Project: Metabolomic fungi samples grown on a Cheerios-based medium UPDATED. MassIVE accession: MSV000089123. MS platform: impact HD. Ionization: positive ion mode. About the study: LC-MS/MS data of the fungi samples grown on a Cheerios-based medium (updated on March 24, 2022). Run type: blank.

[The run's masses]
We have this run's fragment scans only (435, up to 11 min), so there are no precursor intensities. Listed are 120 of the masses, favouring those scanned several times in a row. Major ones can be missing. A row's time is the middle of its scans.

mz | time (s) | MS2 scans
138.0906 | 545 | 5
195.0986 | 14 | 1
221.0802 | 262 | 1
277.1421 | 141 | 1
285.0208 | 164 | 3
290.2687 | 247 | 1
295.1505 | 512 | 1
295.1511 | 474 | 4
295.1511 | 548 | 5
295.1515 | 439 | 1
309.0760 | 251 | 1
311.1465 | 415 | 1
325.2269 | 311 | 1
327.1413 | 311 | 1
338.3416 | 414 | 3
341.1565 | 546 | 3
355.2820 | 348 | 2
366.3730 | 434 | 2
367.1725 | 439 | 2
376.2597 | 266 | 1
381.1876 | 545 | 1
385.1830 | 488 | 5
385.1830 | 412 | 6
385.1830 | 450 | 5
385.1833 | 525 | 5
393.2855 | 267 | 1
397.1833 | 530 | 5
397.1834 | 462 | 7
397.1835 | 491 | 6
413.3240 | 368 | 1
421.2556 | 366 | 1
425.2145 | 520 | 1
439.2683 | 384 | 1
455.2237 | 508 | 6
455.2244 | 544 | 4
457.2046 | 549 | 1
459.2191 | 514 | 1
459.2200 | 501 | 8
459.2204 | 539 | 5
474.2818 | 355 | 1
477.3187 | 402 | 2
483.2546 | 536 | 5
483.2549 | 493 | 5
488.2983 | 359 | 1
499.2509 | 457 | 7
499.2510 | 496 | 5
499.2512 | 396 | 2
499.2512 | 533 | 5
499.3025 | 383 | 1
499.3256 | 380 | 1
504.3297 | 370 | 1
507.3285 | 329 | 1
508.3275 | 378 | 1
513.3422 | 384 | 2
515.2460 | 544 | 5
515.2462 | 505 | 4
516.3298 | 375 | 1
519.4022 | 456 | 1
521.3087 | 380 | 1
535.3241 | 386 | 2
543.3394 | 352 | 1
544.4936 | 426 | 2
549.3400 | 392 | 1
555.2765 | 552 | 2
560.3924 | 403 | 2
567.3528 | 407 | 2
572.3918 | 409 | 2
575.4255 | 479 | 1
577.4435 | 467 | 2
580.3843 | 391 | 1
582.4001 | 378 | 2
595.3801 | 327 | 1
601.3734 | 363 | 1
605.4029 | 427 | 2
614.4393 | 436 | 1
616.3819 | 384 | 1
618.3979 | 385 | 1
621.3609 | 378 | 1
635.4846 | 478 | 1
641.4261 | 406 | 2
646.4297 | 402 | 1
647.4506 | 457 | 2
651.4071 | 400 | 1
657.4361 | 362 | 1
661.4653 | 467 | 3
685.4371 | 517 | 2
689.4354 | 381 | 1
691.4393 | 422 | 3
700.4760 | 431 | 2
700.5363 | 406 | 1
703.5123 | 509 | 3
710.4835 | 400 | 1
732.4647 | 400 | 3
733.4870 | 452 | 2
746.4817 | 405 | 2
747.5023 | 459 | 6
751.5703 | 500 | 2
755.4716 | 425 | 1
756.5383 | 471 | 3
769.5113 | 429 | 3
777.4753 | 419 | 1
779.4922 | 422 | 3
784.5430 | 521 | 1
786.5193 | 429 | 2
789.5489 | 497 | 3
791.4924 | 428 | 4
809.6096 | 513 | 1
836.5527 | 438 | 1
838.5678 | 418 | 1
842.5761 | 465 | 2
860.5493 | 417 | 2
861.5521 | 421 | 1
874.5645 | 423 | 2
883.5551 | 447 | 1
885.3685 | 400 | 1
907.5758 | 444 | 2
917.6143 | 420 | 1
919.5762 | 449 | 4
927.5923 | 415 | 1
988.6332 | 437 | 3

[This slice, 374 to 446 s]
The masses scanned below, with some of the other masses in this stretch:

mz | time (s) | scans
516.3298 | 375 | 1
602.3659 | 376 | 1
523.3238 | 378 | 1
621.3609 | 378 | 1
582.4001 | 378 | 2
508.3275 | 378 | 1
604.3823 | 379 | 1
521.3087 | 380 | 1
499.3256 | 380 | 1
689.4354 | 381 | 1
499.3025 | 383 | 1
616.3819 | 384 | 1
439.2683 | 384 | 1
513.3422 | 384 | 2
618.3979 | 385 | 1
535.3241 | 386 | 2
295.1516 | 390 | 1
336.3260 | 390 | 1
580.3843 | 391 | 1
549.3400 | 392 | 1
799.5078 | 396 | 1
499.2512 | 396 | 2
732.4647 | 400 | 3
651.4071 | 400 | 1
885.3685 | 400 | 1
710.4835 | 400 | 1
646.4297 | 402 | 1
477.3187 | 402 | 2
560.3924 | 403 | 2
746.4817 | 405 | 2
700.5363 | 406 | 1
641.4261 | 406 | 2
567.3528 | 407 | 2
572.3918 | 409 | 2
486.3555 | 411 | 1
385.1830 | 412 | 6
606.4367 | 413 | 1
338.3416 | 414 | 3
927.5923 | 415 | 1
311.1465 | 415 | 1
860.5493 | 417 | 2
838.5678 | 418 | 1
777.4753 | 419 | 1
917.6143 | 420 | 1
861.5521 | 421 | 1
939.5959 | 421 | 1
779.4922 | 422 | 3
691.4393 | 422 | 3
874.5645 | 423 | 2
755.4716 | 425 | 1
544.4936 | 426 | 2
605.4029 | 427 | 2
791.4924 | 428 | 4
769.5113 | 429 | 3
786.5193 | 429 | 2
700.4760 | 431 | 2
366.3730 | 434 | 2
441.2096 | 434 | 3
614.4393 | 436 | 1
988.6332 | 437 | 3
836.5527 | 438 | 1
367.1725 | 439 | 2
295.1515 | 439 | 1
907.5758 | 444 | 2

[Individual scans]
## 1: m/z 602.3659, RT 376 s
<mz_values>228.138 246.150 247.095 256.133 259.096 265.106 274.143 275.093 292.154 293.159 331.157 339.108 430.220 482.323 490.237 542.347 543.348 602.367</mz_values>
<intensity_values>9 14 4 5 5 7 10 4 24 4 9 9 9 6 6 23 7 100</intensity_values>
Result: Ion formula probably C32H53NNaO8+.
Peaks: 602.367 precursor | 490.237 C24H37NNaO8+ | 430.220 C22H33NNaO6+ | 339.108 C16H19O8+ | 292.154 C16H22NO4+ | 274.143 C16H20NO3+ | 259.096 C15H15O4+ | 256.133 C16H18NO2+ | 246.150 C15H20NO2+ | 228.138 C15H18NO+

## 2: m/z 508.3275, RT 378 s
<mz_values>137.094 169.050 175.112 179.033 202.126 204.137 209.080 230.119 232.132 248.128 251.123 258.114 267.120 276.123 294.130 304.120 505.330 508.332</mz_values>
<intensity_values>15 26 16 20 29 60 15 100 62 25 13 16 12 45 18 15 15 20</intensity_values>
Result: Ion formula probably C28H46NO7+.
Peaks: 276.123 C15H18NO4+ | 248.128 C14H18NO3+ | 232.132 C14H18NO2+ | 230.119 C14H16NO2+ | 204.137 C13H18NO+ | 179.033 C9H7O4+ | 175.112 C12H15O+ | 169.050 C8H9O4+

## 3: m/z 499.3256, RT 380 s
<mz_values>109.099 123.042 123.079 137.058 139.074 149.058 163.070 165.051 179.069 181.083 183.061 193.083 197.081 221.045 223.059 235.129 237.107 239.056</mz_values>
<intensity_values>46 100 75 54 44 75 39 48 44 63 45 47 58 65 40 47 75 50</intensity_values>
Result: Ion formula probably C27H47O8+. This ion alone may not settle the call. Much of the strong signal is not assigned to this ion.

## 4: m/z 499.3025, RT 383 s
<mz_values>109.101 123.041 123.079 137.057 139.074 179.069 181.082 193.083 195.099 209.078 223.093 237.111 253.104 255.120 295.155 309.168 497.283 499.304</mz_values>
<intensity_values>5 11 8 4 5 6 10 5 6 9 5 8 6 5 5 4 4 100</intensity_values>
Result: Ion formula probably C28H44NaO6+. This scan alone may not settle the call.
Peaks: 499.304 precursor | 295.155 C16H23O5+ | 253.104 C11H18NaO5+ | 223.093 C10H16NaO4+ | 139.074 C8H11O2+ | 109.101 C8H13+

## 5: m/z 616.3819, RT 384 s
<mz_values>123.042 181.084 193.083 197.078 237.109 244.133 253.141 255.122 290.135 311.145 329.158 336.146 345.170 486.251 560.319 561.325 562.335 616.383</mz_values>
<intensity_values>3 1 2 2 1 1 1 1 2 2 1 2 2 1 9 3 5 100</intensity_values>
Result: Mass differences fit C4H8 to 560.319. Ranked ion formulas (unconfirmed): C33H55NNaO8+ 0.13.

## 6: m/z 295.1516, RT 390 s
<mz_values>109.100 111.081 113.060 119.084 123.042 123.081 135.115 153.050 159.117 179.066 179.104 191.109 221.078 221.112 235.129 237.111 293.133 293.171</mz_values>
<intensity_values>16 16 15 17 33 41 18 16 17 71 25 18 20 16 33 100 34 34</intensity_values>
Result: Ion formula probably C12H19N6O3+. The call may need more than this one scan.
Peaks: 235.129 C10H15N6O+ loss of C2H4O2 | 221.078 C8H9N6O2+ loss of C4H10O | 179.104 C7H11N6+ | 179.066 C6H7N6O+ | 113.060 C6H9O2+ | 111.081 C7H11O+ | 109.100 C8H13+
Ranked candidates for C12H18N6O3 [M+H]+: Puromycin aminonucleoside, CN(C)c1ncnc2c1ncn2C1OC(CO)C(N)C1O (0.52) | CN(C)c1ncnc2c1ncn2C1OC(CO)C(O)C1N (0.03) | not listed (0.45)

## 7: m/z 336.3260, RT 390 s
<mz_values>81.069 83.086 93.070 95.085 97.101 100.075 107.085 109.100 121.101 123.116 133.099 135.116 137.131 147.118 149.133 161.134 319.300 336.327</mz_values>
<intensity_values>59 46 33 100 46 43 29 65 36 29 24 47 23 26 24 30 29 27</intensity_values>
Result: Ion formula C22H42NO+; adduct and structure open.
Peaks: 336.327 precursor | 319.300 C22H39O+ loss of NH3 | 149.133 C11H17+ | 147.118 C11H15+ | 137.131 C10H17+ | 135.116 C10H15+ | 123.116 C9H15+ | 121.101 C9H13+ | 109.100 C8H13+ | 107.085 C8H11+ | 100.075 C5H10NO+ | 97.101 C7H13+ | 95.085 C7H11+ | 93.070 C7H9+ | 83.086 C6H11+ | 81.069 C6H9+

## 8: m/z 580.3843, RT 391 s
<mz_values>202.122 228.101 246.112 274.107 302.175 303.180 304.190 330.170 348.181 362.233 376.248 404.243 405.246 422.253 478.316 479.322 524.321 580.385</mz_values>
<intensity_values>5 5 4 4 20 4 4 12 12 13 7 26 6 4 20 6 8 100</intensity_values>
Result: Mass differences fit C4H8 to 524.321. Ranked ion formulas (unconfirmed): C32H54NO8+ 0.62. Assuming C32H54NO8+: assigned ions: 524.321 C28H46NO8+, 478.316 C27H44NO6+, 422.253 C23H36NO6+, 404.243 C23H34NO5+, 376.248 C22H34NO4+, 362.233 C21H32NO4+, 348.181 C19H26NO5+, 304.190 C18H26NO3+, 302.175 C18H24NO3+, 274.107 C15H16NO4+, 246.112 C14H16NO3+, 228.101 C14H14NO2+, 202.122 C13H16NO+.

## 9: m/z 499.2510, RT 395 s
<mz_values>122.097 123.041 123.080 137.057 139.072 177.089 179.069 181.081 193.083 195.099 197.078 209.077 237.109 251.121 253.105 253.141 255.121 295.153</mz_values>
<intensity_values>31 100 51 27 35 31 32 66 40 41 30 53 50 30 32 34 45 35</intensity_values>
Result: By mass alone: 122.097 C8H12N+.

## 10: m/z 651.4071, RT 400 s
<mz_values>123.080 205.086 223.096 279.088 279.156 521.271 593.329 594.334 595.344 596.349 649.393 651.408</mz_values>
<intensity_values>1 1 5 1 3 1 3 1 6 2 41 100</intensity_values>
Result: Mass differences fit C4H8 to 595.344. Ranked ion formulas (unconfirmed): C34H60NaO10+ 0.13.

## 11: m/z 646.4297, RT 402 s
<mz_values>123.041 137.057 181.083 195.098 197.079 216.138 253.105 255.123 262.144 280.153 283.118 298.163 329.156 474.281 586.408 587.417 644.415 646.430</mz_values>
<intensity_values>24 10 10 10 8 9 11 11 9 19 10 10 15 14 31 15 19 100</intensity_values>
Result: Mass differences fit C2H4O2 to 586.408. Ranked ion formulas (unconfirmed): C35H61NNaO8+ 0.11.

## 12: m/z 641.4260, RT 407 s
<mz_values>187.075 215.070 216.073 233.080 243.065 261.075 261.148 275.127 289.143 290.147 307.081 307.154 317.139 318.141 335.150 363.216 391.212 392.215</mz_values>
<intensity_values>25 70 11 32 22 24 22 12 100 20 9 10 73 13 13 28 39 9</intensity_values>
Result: Ion formula probably C35H61O10+. This ion alone may not settle the call.
Peaks: 363.216 C21H31O5+ | 335.150 C18H23O6+ | 317.139 C18H21O5+ | 307.154 C17H23O5+ | 307.081 C15H15O7+ | 289.143 C17H21O4+ | 275.127 C16H19O4+ | 261.148 C16H21O3+ | 261.075 C14H13O5+ | 243.065 C14H11O4+ | 233.080 C13H13O4+ | 215.070 C13H11O3+ | 187.075 C12H11O2+

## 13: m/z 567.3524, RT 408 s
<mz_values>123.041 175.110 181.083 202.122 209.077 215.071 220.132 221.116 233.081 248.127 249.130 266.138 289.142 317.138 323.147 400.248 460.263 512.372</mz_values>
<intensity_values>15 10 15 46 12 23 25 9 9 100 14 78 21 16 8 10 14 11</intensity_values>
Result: No confident match or formula.

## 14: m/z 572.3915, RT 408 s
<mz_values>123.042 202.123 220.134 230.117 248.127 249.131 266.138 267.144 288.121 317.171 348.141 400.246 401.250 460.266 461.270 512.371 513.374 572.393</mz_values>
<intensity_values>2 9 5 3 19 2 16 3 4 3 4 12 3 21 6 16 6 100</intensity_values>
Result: Mass differences fit C2H4O2 to 512.371.

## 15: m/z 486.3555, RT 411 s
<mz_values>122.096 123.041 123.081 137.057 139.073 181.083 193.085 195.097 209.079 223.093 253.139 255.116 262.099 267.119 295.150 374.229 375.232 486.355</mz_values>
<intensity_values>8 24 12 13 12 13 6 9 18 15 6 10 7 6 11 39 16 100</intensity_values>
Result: By mass alone: 122.096 C8H12N+.

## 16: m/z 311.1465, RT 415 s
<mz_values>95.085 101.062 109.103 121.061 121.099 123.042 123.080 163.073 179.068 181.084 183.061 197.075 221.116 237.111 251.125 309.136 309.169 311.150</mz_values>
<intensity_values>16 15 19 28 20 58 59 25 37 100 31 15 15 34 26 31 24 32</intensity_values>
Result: Ion formula probably C14H24NaO6+.
Peaks: 251.125 C12H20NaO4+ loss of C2H4O2 | 221.116 C13H17O3+ | 183.061 C7H12NaO4+ | 179.068 C8H12NaO3+ | 163.073 C8H12NaO2+ | 121.061 C6H10NaO+ | 95.085 C7H11+

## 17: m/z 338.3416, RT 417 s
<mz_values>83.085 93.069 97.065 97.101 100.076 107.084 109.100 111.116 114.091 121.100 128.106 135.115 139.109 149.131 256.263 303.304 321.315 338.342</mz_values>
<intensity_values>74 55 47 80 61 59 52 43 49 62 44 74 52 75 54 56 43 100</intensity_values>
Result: Likely formula C22H43NO ([M+H]+, ion C22H44NO+). Likely class: Fatty Acyls.
Peaks: 338.342 precursor | 321.315 C22H41O+ loss of NH3 | 303.304 C22H39+ loss of H2O + NH3 | 256.263 C16H34NO+ loss of C6H10 | 149.131 C11H17+ | 135.115 C10H15+ | 128.106 C7H14NO+ | 121.100 C9H13+ | 114.091 C6H12NO+ | 111.116 C8H15+ | 109.100 C8H13+ | 107.084 C8H11+ | 100.076 C5H10NO+ | 97.101 C7H13+ | 97.065 C6H9O+ | 93.069 C7H9+ | 83.085 C6H11+

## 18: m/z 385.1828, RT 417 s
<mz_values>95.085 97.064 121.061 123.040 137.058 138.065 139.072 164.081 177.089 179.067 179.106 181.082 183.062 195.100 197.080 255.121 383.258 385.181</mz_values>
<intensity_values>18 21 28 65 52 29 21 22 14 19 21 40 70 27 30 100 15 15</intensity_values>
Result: By mass alone: 95.085 C7H11+. Ranked ion formulas (unconfirmed): C17H30NaO8+ 0.17.

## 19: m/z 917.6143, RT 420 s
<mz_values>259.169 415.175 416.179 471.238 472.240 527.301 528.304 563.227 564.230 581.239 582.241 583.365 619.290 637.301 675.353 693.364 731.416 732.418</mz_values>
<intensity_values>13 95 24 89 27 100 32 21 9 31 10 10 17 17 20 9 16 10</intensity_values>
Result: Tentatively CC(C)(C)c1cc(CCC(=O)OCC(CO)(COC(=O)CCc2cc(C(C)(C)C)c(O)c(C(C)(C)C)c2)COC(=O)CCc2cc(C(C)(C)C)c(O)c(C(C)(C)C)c2)cc(C(C)(C)C)c1O (C56H84O10, [M+H]+). This scan alone may not settle the call.
Peaks: 731.416 C44H59O9+ | 693.364 C40H53O10+ | 675.353 C40H51O9+ | 637.301 C36H45O10+ | 619.290 C36H43O9+ | 583.365 C35H51O7+ | 581.239 C32H37O10+ | 563.227 C32H35O9+ | 527.301 C31H43O7+ | 471.238 C27H35O7+ | 415.175 C23H27O7+ | 259.169 C17H23O2+
Ranked candidates for C56H84O10 [M+H]+: CC(C)(C)c1cc(CCC(=O)OCC(CO)(COC(=O)CCc2cc(C(C)(C)C)c(O)c(C(C)(C)C)c2)COC(=O)CCc2cc(C(C)(C)C)c(O)c(C(C)(C)C)c2)cc(C(C)(C)C)c1O (0.68) | not listed (0.32)

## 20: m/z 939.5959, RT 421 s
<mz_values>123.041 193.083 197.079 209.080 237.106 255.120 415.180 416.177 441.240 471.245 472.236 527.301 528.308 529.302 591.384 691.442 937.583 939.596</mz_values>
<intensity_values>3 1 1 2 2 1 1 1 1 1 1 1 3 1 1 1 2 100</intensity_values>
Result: Comes out with scan 19, and together they fit one molecule, C56H84O10, as [M+H]+ there and [M+Na]+ here. Tentatively CC(C)(C)c1cc(CCC(=O)OCC(CO)(COC(=O)CCc2cc(C(C)(C)C)c(O)c(C(C)(C)C)c2)COC(=O)CCc2cc(C(C)(C)C)c(O)c(C(C)(C)C)c2)cc(C(C)(C)C)c1O (C56H84O10, [M+Na]+). This ion alone may not settle the call.
Peaks: 939.596 precursor | 529.302 C27H45O10+

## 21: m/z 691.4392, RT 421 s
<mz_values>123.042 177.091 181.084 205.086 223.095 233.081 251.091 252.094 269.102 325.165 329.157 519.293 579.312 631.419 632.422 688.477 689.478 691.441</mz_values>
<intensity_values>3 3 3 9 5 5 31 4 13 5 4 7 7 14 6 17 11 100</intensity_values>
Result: Likely formula C37H64O10 ([M+Na]+, ion C37H64NaO10+).
Peaks: 691.441 precursor | 579.312 C29H48NaO10+ | 519.293 C27H44NaO8+ | 325.165 C17H25O6+ | 269.102 C13H17O6+ | 251.091 C13H15O5+ | 233.081 C13H13O4+ | 205.086 C12H13O3+ | 177.091 C11H13O2+

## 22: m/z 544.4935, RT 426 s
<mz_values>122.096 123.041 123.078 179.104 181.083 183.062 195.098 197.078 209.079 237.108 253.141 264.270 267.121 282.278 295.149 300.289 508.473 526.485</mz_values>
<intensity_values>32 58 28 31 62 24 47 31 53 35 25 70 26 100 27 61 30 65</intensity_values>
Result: Likely formula C32H65NO5 ([M+H]+, ion C32H66NO5+).

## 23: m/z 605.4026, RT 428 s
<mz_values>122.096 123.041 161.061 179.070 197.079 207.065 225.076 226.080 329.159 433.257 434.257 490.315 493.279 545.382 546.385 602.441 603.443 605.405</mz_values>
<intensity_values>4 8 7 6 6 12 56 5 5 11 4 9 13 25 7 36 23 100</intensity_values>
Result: Ion formula probably C33H58NaO8+.
Peaks: 605.405 precursor | 493.279 C25H42NaO8+ | 433.257 C23H38NaO6+ | 329.159 C16H25O7+ | 225.076 C11H13O5+ | 207.065 C11H11O4+ | 179.070 C10H11O3+

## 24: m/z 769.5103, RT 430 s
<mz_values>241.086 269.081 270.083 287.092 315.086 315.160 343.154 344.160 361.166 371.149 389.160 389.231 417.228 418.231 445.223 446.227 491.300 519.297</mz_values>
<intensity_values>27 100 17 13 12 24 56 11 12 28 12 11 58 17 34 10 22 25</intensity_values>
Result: Ion formula probably C42H73O12+. This ion alone may not settle the call.
Peaks: 491.300 C28H43O7+ | 417.228 C24H33O6+ | 389.231 C23H33O5+ | 389.160 C21H25O7+ | 371.149 C21H23O6+ | 361.166 C20H25O6+ | 343.154 C20H23O5+ | 315.160 C19H23O4+ | 315.086 C17H15O6+ | 287.092 C16H15O5+ | 269.081 C16H13O4+ | 241.086 C15H13O3+

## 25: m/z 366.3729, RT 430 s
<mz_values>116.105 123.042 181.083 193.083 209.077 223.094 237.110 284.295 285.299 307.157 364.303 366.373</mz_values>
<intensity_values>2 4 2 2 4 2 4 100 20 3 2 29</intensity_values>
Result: Tentatively N-cyclohexyloctadecanamide, CCCCCCCCCCCCCCCCCC(=O)NC1CCCCC1 or a related isomer (C24H47NO, [M+H]+). This scan alone may not settle the call.
Peaks: 366.373 precursor | 284.295 C18H38NO+ loss of C6H10

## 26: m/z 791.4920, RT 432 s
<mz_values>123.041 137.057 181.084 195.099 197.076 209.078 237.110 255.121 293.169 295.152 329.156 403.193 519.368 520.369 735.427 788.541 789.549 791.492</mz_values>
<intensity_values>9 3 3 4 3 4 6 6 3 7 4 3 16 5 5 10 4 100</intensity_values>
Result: Ion formula probably C42H72NaO12+. This scan alone may not settle the call.
Peaks: 735.427 C38H64NaO12+ loss of C4H8 | 329.156 C14H26NaO7+ | 293.169 C15H26NaO4+

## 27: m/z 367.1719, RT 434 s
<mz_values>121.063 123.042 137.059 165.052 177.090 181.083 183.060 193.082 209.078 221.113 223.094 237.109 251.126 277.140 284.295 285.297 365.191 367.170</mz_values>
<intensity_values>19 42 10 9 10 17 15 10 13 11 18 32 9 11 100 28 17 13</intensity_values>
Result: Ion formula probably C17H28NaO7+. The call may need more than this one scan.
Peaks: 367.170 precursor | 277.140 C14H22NaO4+ loss of C3H6O3 | 223.094 C10H16NaO4+ | 221.113 C11H18NaO3+ | 177.090 C11H13O2+ | 165.052 C7H10NaO3+ | 121.063 C6H10NaO+

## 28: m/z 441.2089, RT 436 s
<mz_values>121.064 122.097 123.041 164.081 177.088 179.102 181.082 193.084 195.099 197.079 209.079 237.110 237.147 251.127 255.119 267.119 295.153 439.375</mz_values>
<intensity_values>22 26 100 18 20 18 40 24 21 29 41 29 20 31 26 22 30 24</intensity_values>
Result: Likely formula C20H34O9 ([M+Na]+, ion C20H34NaO9+). This scan alone may not settle the call.
Peaks: 267.119 C12H20NaO5+ | 237.147 C14H21O3+ | 177.088 C9H14NaO2+ | 121.064 C8H9O+

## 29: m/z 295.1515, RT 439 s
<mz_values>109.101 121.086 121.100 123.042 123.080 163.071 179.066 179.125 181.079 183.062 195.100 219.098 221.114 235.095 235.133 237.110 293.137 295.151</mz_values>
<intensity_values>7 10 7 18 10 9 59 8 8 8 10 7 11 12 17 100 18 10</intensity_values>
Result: By mass alone: 121.100 C9H13+, 121.086 C5H13O3+, 109.101 C8H13+.

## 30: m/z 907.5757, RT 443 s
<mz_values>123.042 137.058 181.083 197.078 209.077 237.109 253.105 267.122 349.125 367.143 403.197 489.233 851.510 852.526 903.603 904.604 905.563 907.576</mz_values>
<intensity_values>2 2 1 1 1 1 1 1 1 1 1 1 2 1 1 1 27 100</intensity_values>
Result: Ion formula probably C48H84NaO14+. This scan alone may not settle the call.

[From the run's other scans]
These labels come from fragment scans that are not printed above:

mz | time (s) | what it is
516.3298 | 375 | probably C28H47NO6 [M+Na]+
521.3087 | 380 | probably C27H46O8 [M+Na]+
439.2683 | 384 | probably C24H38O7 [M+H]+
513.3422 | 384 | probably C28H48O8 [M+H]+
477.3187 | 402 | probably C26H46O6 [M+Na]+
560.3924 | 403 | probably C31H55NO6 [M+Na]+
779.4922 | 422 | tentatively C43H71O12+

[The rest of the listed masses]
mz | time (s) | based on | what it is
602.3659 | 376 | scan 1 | tentatively C32H53NNaO8+
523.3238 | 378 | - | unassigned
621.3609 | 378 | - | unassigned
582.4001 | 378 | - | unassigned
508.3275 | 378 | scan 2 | tentatively C28H46NO7+
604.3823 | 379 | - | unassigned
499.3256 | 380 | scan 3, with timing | probably [M+H]+ of the molecule that gives 521.3087 (C27H46O8)
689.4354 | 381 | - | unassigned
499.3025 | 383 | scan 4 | tentatively C28H44NaO6+
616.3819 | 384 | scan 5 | unassigned
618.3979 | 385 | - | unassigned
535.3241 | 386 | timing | probably [M+Na]+ of the molecule that gives 513.3422 (C28H48O8)
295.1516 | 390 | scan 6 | tentatively C12H19N6O3+
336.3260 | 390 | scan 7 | C22H42NO+
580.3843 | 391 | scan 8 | unassigned
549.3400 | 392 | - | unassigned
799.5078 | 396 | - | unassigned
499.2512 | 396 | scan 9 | unassigned
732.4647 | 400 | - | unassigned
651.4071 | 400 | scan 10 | unassigned
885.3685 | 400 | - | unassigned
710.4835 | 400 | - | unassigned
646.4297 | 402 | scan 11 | unassigned
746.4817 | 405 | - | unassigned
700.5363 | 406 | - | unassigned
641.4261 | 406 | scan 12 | tentatively C35H61O10+
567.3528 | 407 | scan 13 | unassigned
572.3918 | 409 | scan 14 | unassigned
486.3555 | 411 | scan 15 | unassigned
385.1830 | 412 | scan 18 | unassigned
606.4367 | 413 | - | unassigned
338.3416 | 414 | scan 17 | probably C22H43NO [M+H]+
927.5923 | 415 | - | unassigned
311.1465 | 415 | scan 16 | tentatively C14H24NaO6+
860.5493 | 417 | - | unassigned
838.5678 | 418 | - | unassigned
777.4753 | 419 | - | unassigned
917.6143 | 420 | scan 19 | tentatively CC(C)(C)c1cc(CCC(=O)OCC(CO)(COC(=O)CCc2cc(C(C)(C)C)c(O)c(C(C)(C)C)c2)COC(=O)CCc2cc(C(C)(C)C)c(O)c(C(C)(C)C)c2)cc(C(C)(C)C)c1O, C56H84O10 [M+H]+, usually a lab contaminant
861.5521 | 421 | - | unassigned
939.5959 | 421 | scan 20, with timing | probably [M+Na]+ of the molecule that gives 917.6143 (C56H84O10), usually a lab contaminant
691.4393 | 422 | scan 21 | probably C37H64O10 [M+Na]+
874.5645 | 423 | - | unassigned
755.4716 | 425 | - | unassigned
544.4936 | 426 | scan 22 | probably C32H65NO5 [M+H]+
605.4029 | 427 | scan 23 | tentatively C33H58NaO8+
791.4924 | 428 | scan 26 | tentatively C42H72NaO12+
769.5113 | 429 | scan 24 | tentatively C42H73O12+
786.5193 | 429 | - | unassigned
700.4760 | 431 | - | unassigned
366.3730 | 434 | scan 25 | tentatively N-cyclohexyloctadecanamide or an isomer, C24H47NO [M+H]+, usually a lab contaminant
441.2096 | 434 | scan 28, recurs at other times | probably C20H34O9 [M+Na]+ (perhaps background, or a peak's tail)
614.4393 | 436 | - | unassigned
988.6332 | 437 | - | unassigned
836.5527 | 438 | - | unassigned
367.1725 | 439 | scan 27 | tentatively C17H28NaO7+
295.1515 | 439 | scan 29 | unassigned
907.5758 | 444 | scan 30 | tentatively C48H84NaO14+

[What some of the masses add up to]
- At 380 s, 2 masses probably come from one molecule, C27H46O8: 521.3087 [M+Na]+ and 499.3256 [M+H]+.
- At 384 s, 2 masses probably come from one molecule, C28H48O8: 513.3422 [M+H]+ and 535.3241 [M+Na]+.
- At 420 s, 2 masses probably come from one molecule, tentatively CC(C)(C)c1cc(CCC(=O)OCC(CO)(COC(=O)CCc2cc(C(C)(C)C)c(O)c(C(C)(C)C)c2)COC(=O)CCc2cc(C(C)(C)C)c(O)c(C(C)(C)C)c2)cc(C(C)(C)C)c1O (C56H84O10), usually a lab contaminant: 917.6143 [M+H]+ and 939.5959 [M+Na]+.